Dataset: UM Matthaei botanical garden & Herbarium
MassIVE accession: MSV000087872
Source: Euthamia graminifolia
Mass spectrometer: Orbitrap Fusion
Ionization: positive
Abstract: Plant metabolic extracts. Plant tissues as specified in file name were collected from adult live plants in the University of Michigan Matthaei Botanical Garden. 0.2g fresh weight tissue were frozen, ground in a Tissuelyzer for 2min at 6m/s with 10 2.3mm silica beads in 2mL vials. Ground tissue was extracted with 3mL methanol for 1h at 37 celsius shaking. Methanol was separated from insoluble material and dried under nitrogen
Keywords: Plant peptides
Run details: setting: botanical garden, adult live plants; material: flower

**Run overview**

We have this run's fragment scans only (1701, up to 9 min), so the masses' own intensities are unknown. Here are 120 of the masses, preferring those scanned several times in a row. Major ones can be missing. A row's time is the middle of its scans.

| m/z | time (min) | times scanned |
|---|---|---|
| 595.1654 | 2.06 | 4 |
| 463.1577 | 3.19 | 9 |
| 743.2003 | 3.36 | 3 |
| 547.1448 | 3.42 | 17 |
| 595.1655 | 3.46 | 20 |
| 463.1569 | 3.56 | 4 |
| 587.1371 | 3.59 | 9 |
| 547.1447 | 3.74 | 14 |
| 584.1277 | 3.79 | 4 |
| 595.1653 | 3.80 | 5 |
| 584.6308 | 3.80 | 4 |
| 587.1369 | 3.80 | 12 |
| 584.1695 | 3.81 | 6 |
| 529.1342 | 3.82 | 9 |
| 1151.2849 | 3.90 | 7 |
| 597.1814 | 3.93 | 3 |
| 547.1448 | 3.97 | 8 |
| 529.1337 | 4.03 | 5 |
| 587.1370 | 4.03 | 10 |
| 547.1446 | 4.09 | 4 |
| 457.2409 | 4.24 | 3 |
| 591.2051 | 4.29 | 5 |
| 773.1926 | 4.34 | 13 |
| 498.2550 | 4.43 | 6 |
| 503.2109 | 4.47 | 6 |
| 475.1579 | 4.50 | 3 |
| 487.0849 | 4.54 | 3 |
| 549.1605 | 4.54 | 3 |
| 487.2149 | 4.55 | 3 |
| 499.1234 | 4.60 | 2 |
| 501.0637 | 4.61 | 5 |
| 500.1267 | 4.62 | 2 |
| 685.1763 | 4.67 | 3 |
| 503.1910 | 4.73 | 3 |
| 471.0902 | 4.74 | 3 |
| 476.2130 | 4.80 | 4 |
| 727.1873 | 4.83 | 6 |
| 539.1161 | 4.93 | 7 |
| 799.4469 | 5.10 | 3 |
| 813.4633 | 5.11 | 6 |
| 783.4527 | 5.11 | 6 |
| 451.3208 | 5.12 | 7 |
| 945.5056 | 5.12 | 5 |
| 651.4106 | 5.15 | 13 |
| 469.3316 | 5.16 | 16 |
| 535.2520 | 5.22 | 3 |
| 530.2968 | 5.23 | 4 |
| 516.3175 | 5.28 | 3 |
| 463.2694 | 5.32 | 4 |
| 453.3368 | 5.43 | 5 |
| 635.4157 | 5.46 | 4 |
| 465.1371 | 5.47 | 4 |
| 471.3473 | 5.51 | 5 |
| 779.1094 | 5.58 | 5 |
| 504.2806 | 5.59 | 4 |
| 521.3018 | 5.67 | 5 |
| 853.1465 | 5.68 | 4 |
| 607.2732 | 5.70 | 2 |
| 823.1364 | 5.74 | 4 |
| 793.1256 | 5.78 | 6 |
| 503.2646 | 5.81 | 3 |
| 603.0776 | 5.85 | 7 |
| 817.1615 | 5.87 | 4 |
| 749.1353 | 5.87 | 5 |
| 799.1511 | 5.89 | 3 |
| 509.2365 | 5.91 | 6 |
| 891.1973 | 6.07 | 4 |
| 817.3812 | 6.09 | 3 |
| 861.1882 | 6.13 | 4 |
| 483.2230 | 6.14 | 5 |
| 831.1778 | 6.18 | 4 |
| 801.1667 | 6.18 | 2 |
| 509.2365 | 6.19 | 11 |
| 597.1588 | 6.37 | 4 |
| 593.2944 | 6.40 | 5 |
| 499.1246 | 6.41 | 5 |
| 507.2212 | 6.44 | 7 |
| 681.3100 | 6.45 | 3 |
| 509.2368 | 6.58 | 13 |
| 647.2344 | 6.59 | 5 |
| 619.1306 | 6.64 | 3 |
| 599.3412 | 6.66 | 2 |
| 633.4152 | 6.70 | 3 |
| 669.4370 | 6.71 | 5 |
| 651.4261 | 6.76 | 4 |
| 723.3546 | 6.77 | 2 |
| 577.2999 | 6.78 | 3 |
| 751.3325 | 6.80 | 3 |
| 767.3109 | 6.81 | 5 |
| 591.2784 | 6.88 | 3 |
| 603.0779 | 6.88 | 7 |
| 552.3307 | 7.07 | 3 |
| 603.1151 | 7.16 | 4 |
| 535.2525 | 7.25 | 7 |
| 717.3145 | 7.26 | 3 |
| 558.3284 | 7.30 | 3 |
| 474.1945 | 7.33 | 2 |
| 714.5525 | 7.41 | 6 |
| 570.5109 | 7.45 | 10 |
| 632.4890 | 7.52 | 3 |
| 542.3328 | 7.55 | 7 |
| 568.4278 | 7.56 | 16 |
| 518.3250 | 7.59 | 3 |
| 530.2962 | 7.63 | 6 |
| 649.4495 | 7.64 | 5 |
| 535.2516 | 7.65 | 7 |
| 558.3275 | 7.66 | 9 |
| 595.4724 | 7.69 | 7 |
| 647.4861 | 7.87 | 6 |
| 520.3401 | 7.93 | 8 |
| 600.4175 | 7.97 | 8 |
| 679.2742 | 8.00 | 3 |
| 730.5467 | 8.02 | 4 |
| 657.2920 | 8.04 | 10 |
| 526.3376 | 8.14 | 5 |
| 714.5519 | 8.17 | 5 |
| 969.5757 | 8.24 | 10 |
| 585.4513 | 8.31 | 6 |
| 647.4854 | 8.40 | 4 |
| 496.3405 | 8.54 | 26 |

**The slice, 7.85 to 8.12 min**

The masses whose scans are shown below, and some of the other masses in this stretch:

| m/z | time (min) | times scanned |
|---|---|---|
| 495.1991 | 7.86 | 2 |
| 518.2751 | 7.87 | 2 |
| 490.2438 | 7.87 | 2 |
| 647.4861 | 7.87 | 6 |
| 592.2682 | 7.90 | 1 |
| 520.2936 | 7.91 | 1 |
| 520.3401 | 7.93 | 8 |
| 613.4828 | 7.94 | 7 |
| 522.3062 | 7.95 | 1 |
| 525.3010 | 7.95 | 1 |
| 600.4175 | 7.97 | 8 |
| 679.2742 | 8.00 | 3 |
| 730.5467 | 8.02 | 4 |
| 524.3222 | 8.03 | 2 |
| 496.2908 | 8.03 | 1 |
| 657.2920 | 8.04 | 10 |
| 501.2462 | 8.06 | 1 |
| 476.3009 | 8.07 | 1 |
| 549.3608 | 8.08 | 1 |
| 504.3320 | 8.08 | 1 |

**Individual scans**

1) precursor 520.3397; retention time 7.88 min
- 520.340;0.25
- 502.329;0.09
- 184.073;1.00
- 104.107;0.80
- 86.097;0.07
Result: Fragments are those of a lysophosphatidylcholine. Mass fits LPC 18:2, C26H50NO7P, as [M+H]+.

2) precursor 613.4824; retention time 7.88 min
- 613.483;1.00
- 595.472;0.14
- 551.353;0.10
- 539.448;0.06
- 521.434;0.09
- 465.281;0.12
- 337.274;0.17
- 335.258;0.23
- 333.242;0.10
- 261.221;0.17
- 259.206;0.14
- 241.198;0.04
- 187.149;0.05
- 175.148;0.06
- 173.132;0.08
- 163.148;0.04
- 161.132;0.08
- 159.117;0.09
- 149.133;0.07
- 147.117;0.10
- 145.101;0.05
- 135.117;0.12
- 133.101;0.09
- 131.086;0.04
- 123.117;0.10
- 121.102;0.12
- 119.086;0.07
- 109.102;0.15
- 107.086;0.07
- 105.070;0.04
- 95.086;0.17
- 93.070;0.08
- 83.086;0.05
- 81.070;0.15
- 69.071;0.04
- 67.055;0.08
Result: Likely formula C39H64O5 ([M+H]+, ion C39H65O5+). Estimated probability 0.97. Class: Glycerolipids.

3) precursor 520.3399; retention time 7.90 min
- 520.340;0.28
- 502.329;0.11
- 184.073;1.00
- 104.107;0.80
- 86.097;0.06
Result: Fragments are those of a lysophosphatidylcholine. Mass fits LPC 18:2, C26H50NO7P, as [M+H]+.

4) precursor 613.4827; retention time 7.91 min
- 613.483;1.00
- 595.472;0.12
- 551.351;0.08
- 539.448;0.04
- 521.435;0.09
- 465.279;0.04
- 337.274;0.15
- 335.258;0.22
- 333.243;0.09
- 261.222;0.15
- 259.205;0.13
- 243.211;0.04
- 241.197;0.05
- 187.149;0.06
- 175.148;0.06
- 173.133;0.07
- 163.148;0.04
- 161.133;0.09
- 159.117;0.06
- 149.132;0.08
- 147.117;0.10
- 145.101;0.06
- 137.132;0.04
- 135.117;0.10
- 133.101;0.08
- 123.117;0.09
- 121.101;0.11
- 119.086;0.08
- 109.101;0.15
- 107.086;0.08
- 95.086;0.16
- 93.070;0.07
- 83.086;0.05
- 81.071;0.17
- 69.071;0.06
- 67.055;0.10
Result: Likely formula C39H64O5 ([M+H]+, ion C39H65O5+). Estimated probability 0.98.

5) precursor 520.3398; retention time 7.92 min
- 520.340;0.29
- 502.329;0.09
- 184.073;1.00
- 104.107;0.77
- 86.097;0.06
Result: Lipid: LPC 18:2 (C26H50NO7P, [M+H]+). Double-bond position and branching are not determined.

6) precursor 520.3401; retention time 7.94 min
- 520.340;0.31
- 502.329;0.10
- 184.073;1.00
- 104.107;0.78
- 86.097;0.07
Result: [M+H]+ of LPC 18:2, C26H50NO7P (rule-based lipid annotation).

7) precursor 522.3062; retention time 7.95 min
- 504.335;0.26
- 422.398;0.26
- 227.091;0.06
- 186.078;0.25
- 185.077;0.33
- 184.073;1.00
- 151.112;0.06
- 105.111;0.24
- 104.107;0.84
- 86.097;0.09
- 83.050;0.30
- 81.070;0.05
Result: Low-mass fragments fit 151.112 C10H15O+, 104.107 C5H14NO+, 86.097 C5H12N+, 83.050 C5H7O+.

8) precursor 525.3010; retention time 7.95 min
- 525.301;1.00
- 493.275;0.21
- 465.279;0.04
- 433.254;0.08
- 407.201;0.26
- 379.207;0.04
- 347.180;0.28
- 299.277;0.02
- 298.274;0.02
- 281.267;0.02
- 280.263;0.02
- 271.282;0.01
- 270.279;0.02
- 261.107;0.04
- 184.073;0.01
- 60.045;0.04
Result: Losses from the precursor: CH4O to 493.275, C2H4O2 to 465.279.

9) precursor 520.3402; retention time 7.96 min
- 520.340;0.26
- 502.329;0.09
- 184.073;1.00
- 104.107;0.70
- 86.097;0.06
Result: Lipid: LPC 18:2 (C26H50NO7P, [M+H]+).

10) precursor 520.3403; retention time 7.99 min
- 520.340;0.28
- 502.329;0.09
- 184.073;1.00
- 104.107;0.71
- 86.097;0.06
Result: LPC 18:2, C26H50NO7P, [M+H]+; lysophosphatidylcholine by its class-specific fragments.

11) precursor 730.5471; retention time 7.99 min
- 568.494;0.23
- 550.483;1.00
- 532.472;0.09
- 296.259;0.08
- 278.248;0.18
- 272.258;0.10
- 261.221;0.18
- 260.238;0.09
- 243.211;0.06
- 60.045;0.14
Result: Likely formula C40H75NO10 ([M+H]+, ion C40H76NO10+). Estimated probability 0.93.

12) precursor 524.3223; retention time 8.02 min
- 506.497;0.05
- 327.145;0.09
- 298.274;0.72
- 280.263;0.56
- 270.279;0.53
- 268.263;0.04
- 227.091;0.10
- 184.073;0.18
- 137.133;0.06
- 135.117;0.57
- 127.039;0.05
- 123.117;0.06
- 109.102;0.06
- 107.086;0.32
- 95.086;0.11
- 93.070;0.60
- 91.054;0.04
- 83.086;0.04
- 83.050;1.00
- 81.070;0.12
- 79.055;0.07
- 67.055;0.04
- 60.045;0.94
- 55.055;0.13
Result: Low-mass fragments fit 135.117 C10H15+, 107.086 C8H11+, 93.070 C7H9+, 83.050 C5H7O+, 81.070 C6H9+.

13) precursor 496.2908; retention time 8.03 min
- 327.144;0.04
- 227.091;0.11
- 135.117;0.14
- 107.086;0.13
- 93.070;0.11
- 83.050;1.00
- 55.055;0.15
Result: Likely formula C26H38O8 ([M+NH4]+, ion C26H42NO8+). Estimated probability 0.99.
Chance of each structure for C26H38O8 [M+NH4]+: CC=C(C)C(=O)OC1C(CO)OC(OC(C)(C)C2C=CC(C)=CC2)C(O)C1OC(=O)C(C)=CC (in silico), p=12%; none of these, p=88%

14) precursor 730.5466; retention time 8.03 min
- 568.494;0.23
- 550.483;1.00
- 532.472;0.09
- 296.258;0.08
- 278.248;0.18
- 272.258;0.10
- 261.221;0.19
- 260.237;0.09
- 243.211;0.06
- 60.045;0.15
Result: Likely formula C40H75NO10 ([M+H]+, ion C40H76NO10+). Estimated probability 0.93.

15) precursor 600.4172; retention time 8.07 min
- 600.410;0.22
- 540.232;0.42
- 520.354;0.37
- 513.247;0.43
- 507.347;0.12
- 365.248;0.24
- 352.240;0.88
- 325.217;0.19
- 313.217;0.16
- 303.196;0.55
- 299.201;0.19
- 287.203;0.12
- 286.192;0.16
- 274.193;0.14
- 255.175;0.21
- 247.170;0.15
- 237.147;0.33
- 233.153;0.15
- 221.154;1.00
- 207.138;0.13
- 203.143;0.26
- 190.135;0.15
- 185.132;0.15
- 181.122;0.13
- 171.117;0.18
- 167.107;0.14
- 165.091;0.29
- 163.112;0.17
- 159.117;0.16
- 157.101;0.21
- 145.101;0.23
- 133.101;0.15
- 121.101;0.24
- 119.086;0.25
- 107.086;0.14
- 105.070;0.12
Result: Low-mass fragments fit 171.117 C13H15+, 157.101 C12H13+, 145.101 C11H13+, 121.101 C9H13+, 119.086 C9H11+.

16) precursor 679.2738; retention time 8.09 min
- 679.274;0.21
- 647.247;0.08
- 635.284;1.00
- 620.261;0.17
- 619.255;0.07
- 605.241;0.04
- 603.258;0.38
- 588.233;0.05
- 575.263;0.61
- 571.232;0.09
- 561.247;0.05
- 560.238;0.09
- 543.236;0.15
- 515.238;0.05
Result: Losses from the precursor: CO2 to 635.284. Tentative composition C36H40N4NaO8+. Estimated probability 0.50.
Chance of each structure for C36H40N4O8 [M+Na]+: Cc1c2[nH]c(c1CCC(=O)O)C=c1[nH]c(c(CCC(=O)O)c1C)=Cc1[nH]c(c(CCC(=O)O)c1C)C=c1[nH]c(c(CCC(=O)O)c1C)=C2, p=8%; CCc1c(C)c2cc3[nH]c(cc4nc(c(CC(=O)OC)c5nc(cc1[nH]2)C(C)=C5C(=O)OC)C(CCC(=O)OC)C4C)c(C)c3C(=O)O, p=4%; none of these, p=88%

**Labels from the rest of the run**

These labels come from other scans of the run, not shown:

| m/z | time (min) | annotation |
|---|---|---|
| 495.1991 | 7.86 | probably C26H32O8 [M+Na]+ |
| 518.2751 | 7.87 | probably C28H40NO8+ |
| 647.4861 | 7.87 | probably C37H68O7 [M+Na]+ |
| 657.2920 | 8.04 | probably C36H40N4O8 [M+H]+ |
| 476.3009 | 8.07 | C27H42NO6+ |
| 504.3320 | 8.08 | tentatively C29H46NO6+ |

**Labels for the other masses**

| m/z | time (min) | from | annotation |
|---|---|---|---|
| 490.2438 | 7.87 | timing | probably [M+NH4]+ of the molecule that gives 495.1991 (C26H32O8) |
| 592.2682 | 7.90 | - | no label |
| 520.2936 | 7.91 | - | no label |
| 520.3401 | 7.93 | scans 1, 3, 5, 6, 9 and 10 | LPC 18:2, C26H50NO7P [M+H]+ |
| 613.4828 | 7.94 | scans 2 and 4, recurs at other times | probably C39H64O5 [M+H]+ (perhaps background, or a peak's tail) |
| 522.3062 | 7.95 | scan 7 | no label |
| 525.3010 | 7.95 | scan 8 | no label |
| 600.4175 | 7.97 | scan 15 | no label |
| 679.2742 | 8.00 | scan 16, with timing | probably [M+Na]+ of the molecule that gives 657.2920 (C36H40N4O8) |
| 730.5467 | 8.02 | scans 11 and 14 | probably C40H75NO10 [M+H]+ |
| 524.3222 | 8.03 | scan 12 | no label |
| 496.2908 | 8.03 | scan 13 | probably C26H38O8 [M+NH4]+ |
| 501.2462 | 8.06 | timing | probably [M+Na]+ of the molecule that gives 496.2908 (C26H38O8) |
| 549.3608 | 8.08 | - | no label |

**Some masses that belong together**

- At 7.86 min, 2 masses probably come from one molecule, C26H32O8: 495.1991 [M+Na]+ and 490.2438 [M+NH4]+.
- At 8.03 min, 2 masses probably come from one molecule, C26H38O8: 496.2908 [M+NH4]+ and 501.2462 [M+Na]+.
- At 8.04 min, 2 masses probably come from one molecule, C36H40N4O8: 657.2920 [M+H]+ and 679.2742 [M+Na]+.